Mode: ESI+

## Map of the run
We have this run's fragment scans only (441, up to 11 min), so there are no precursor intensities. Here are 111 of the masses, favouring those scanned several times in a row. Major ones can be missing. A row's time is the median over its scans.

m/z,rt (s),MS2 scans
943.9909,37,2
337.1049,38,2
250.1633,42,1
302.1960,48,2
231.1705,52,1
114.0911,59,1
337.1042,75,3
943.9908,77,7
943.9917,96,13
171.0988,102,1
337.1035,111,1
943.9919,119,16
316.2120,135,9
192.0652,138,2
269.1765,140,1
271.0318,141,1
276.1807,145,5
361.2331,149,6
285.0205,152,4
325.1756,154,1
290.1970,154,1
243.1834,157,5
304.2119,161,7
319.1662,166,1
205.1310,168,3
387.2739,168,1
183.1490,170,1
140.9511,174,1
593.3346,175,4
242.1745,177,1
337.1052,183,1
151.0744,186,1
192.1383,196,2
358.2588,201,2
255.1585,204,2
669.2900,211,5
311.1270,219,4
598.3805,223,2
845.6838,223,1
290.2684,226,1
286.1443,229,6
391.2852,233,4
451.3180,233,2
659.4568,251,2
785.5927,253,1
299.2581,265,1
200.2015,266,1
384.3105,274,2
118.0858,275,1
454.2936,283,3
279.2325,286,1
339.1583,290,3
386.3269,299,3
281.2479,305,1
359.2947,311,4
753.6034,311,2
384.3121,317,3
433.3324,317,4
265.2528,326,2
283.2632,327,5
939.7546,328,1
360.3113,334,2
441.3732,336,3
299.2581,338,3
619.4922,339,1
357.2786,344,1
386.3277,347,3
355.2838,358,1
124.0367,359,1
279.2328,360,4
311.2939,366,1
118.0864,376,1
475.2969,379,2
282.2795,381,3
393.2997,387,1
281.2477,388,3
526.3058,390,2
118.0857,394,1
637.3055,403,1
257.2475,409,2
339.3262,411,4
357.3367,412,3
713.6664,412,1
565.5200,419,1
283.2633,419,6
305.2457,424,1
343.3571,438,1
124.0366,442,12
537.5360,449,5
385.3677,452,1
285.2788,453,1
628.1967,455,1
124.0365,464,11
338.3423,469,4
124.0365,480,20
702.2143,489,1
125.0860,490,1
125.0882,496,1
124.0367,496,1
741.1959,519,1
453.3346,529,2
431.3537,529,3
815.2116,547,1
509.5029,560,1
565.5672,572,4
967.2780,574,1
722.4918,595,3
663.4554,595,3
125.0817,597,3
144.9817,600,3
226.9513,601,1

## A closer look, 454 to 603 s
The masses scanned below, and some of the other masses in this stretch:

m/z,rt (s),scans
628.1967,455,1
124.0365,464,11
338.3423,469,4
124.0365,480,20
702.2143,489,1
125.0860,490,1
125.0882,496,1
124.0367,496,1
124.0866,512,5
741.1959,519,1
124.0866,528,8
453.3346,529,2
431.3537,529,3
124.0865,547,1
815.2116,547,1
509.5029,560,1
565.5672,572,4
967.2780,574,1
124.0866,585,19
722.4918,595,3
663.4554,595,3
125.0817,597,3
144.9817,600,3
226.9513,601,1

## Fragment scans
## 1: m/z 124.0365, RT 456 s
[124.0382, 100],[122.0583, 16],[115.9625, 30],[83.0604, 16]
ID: Tentative composition C4H7NNaO2+. A better scan would help confirm this.

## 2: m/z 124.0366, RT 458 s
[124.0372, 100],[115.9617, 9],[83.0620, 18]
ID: Tentative composition C4H7NNaO2+. A better scan would help confirm this.

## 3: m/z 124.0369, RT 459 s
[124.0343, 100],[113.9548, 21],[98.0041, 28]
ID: Tentative composition C4H7NNaO2+. A better scan would help confirm this.

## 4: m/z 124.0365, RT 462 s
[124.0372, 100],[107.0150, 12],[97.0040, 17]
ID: Tentative composition C4H7NNaO2+. A better scan would help confirm this.

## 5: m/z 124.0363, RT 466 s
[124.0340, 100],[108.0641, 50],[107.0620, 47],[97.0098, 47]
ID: Tentative composition C4H7NNaO2+. A better scan would help confirm this.

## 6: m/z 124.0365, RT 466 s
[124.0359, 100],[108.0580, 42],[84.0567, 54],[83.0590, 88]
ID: Tentative composition C4H7NNaO2+. A better scan would help confirm this.

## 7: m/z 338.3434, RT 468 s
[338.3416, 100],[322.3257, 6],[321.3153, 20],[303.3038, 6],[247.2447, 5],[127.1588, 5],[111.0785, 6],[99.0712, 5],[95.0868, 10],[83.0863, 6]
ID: Tentative composition C22H44NO+.

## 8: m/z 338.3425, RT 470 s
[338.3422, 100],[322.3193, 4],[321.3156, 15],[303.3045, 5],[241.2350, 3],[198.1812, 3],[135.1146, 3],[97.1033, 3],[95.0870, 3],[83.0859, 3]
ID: A weak lead: FA 22:1 amide, C22H43NO, [M+H]+. A better scan would help confirm this.
Peaks:
  338.3422: C22H44NO+ precursor
  321.3156: C22H41O+ (NH3 lost)
  303.3045: C22H39+ (H2O + NH3 lost)
  83.0859: C6H11+

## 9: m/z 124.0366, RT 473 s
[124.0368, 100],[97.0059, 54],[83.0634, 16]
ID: Tentative composition C4H7NNaO2+. A better scan would help confirm this.

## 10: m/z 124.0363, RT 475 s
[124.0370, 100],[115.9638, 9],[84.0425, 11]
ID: Tentative composition C4H7NNaO2+. A better scan would help confirm this.

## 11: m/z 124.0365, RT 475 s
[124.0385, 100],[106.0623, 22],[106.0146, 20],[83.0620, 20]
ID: Tentative composition C4H7NNaO2+. A better scan would help confirm this.

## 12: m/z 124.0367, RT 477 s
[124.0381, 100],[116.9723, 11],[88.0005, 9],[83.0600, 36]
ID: Tentative composition C4H7NNaO2+. A better scan would help confirm this.

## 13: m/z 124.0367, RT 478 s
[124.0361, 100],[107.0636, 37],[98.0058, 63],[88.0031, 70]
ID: Tentative composition C4H7NNaO2+. A better scan would help confirm this.

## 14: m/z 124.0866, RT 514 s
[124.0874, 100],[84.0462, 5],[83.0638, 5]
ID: Composition C6H10N3+; not identified further. A better scan would help confirm this.

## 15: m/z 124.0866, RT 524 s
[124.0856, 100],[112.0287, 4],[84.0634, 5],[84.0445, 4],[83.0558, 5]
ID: C6H10N3+; most likely C6H9N3 as [M+H]+. No structure assigned.

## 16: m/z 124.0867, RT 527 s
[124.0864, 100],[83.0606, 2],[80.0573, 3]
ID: Tentative composition C6H10N3+. A better scan would help confirm this.

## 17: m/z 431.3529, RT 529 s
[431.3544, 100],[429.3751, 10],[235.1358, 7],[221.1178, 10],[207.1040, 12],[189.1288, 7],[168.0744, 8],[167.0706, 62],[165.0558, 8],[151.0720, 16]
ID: Tentative composition C28H47O3+.
Peaks:
  431.3544: C28H47O3+ precursor
  221.1178: C13H17O3+
  167.0706: C9H11O3+

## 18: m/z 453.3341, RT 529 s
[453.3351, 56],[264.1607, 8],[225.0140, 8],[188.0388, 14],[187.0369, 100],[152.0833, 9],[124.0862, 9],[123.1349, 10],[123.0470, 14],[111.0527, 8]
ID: Tentative composition C28H46NaO3+. Another ion of the same compound would help confirm this.
Peaks:
  453.3351: C28H46NaO3+ precursor
  187.0369: C9H8NaO3+

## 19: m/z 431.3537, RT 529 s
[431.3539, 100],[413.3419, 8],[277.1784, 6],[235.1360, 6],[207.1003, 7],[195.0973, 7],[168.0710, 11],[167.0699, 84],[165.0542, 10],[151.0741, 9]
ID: Tentative composition C28H47O3+.
Peaks:
  431.3539: C28H47O3+ precursor
  413.3419: C28H45O2+ (H2O lost)
  277.1784: C17H25O3+ (C11H22 lost)
  207.1003: C12H15O3+
  167.0699: C9H11O3+
  165.0542: C9H9O3+

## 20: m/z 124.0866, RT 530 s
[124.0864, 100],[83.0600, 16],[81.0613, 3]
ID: Composition C6H10N3+; not identified further. A better scan would help confirm this.
Peaks:
  124.0864: C6H10N3+ precursor
  83.0600: C4H7N2+ (C2H3N lost)

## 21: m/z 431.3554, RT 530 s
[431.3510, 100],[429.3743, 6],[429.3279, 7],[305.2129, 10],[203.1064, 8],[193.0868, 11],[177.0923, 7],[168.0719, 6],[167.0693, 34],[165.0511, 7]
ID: Tentative composition C28H47O3+. A better scan would help confirm this.

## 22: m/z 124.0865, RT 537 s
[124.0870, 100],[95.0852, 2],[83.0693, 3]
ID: Tentative composition C6H10N3+. A better scan would help confirm this.

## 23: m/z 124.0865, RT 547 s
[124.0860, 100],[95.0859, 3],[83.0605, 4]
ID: Composition C6H10N3+; not identified further. A better scan would help confirm this.
Peaks:
  124.0860: C6H10N3+ precursor
  83.0605: C4H7N2+ (C2H3N lost)

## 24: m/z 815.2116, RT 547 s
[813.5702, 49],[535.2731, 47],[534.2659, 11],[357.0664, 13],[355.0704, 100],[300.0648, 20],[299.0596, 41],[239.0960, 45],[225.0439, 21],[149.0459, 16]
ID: Likely siloxane background ion. A better scan would help confirm this.

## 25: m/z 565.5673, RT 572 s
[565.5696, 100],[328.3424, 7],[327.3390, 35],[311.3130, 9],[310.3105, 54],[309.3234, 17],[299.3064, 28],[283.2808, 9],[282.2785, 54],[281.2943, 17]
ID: Tentative composition C36H73N2O2+. This spectrum alone may not be enough to confirm it.
Peaks:
  565.5696: C36H73N2O2+ precursor
  310.3105: C20H40NO+
  299.3064: C18H39N2O+
  282.2785: C18H36NO+
  281.2943: C18H37N2+
Candidates for C36H72N2O2 [M+H]+, with the chance of each:
  N-[2-(hexadecanoylamino)ethyl]octadecanamide, CCCCCCCCCCCCCCCCCC(=O)NCCNC(=O)CCCCCCCCCCCCCCC 0.28
  not listed 0.72

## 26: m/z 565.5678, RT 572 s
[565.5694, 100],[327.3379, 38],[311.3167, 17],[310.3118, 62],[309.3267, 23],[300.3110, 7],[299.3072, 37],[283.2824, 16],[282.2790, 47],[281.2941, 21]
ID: [M+H]+ of C36H72N2O2; probably N-[2-(hexadecanoylamino)ethyl]octadecanamide, CCCCCCCCCCCCCCCCCC(=O)NCCNC(=O)CCCCCCCCCCCCCCC or a near isomer.
Peaks:
  565.5694: C36H73N2O2+ precursor
  327.3379: C20H43N2O+
  310.3118: C20H40NO+
  309.3267: C20H41N2+
  299.3072: C18H39N2O+
  282.2790: C18H36NO+
  281.2941: C18H37N2+

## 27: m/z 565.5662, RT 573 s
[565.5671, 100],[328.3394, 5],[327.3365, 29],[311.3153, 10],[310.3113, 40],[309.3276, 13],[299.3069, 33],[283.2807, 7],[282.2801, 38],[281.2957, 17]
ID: [M+H]+ of C36H72N2O2; probably N-[2-(hexadecanoylamino)ethyl]octadecanamide, CCCCCCCCCCCCCCCCCC(=O)NCCNC(=O)CCCCCCCCCCCCCCC or a near isomer.
Peaks:
  565.5671: C36H73N2O2+ precursor
  327.3365: C20H43N2O+
  310.3113: C20H40NO+
  309.3276: C20H41N2+
  299.3069: C18H39N2O+
  282.2801: C18H36NO+
  281.2957: C18H37N2+

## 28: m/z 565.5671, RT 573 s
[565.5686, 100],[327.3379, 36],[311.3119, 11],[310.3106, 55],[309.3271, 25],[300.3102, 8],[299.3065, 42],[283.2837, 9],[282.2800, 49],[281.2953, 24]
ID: [M+H]+ of C36H72N2O2; probably N-[2-(hexadecanoylamino)ethyl]octadecanamide, CCCCCCCCCCCCCCCCCC(=O)NCCNC(=O)CCCCCCCCCCCCCCC or a near isomer.
Peaks:
  565.5686: C36H73N2O2+ precursor
  327.3379: C20H43N2O+
  310.3106: C20H40NO+
  309.3271: C20H41N2+
  299.3065: C18H39N2O+
  282.2800: C18H36NO+
  281.2953: C18H37N2+

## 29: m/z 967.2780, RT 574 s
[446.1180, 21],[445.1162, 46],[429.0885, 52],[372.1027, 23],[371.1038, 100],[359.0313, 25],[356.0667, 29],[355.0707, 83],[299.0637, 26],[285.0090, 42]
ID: Likely siloxane background ion.

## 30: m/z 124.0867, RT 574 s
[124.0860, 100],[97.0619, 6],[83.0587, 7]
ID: Composition C6H10N3+; not identified further. A better scan would help confirm this.

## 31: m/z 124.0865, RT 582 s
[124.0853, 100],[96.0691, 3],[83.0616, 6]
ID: Tentative composition C6H10N3+. A better scan would help confirm this.

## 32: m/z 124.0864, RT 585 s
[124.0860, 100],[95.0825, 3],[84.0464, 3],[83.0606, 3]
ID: Tentative composition C6H10N3+.

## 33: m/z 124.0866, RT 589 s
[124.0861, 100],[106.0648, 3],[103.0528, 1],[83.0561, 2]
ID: Tentative composition C6H10N3+.

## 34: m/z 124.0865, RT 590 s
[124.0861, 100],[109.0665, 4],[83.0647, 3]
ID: C6H10N3+; most likely C6H9N3 as [M+H]+. No structure assigned.

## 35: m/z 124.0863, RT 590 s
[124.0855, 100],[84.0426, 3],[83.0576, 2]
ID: Composition C6H10N3+; not identified further. A better scan would help confirm this.

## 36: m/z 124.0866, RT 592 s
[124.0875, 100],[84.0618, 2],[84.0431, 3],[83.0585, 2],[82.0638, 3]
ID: Composition C6H10N3+; not identified further. A better scan would help confirm this.

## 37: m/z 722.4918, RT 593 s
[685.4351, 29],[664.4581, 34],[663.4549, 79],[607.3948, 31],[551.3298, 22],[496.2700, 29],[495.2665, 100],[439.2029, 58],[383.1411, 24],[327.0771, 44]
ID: Tentative composition C44H69NO5P+.
Peaks:
  663.4549: C42H64O4P+ (C2H5NO lost)
  551.3298: C34H48O4P+ (C10H21NO lost)
  495.2665: C30H40O4P+
  439.2029: C26H32O4P+
  327.0771: C18H16O4P+

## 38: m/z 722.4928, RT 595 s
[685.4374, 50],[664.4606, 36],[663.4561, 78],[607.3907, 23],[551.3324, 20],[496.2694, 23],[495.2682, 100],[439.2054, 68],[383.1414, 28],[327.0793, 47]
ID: Tentative composition C44H69NO5P+.
Peaks:
  663.4561: C42H64O4P+ (C2H5NO lost)
  607.3907: C38H56O4P+ (C6H13NO lost)
  495.2682: C30H40O4P+
  439.2054: C26H32O4P+

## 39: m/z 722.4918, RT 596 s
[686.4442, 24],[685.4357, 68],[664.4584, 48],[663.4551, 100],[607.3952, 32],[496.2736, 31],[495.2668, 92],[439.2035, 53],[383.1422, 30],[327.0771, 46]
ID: Tentative composition C44H69NO5P+.
Peaks:
  686.4442: C44H63O4P+•
  663.4551: C42H64O4P+ (C2H5NO lost)
  496.2736: C30H41O4P+•
  495.2668: C30H40O4P+
  439.2035: C26H32O4P+
  327.0771: C18H16O4P+

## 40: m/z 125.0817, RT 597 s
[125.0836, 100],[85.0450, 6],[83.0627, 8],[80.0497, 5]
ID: Tentative composition C5H9N4+. A better scan would help confirm this.

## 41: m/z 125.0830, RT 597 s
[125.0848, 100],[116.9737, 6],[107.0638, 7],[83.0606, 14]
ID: Tentative composition C5H9N4+. A better scan would help confirm this.
Peaks:
  83.0606: C4H7N2+ (CH2N2 lost)

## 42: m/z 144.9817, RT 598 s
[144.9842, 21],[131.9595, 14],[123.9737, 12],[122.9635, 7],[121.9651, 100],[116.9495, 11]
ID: C2H7ClO3P+; most likely C2H6ClO3P as [M+H]+. No structure assigned. Some main peaks are unassigned, so the spectrum may be mixed.

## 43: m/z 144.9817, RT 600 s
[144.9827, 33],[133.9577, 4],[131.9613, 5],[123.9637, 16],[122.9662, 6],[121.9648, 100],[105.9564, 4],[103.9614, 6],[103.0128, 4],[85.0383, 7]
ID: Likely inorganic or metal-containing ion.

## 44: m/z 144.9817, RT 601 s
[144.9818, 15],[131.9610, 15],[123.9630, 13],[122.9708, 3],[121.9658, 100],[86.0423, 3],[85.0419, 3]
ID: Likely inorganic or metal-containing ion.

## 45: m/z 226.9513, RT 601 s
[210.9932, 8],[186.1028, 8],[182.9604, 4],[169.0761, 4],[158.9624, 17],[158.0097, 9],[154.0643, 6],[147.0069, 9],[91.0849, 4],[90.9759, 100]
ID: Likely salt cluster ion. A better scan would help confirm this.

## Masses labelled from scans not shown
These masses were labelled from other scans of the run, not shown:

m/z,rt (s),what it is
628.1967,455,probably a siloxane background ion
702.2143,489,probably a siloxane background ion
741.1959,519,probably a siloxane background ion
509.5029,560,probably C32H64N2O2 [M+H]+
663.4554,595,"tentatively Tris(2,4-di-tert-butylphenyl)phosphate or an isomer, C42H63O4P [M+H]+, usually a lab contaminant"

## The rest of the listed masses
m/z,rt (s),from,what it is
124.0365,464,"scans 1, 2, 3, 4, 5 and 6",tentatively C4H7NNaO2+
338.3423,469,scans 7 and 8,"tentatively FA 22:1 amide, C22H43NO [M+H]+, usually a lab contaminant"
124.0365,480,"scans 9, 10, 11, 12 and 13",tentatively C4H7NNaO2+
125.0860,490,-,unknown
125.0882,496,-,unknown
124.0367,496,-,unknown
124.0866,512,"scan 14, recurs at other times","probably C6H10N3+ (perhaps background, or a peak's tail)"
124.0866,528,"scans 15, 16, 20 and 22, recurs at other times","probably C6H9N3 [M+H]+ (perhaps background, or a peak's tail)"
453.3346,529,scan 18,tentatively C28H46NaO3+
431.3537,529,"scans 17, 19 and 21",tentatively C28H47O3+
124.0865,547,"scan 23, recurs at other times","probably C6H10N3+ (perhaps background, or a peak's tail)"
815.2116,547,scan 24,probably a siloxane background ion
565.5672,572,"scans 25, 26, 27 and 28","likely N-[2-(hexadecanoylamino)ethyl]octadecanamide or an isomer, C36H72N2O2 [M+H]+, usually a lab contaminant"
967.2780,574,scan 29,probably a siloxane background ion
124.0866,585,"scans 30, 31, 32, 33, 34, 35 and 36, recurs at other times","probably C6H9N3 [M+H]+ (perhaps background, or a peak's tail)"
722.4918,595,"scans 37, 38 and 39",tentatively C44H69NO5P+
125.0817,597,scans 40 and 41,tentatively C5H9N4+
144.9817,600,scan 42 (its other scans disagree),probably C2H6ClO3P [M+H]+ (the spectrum may be mixed)
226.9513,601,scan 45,probably a salt cluster ion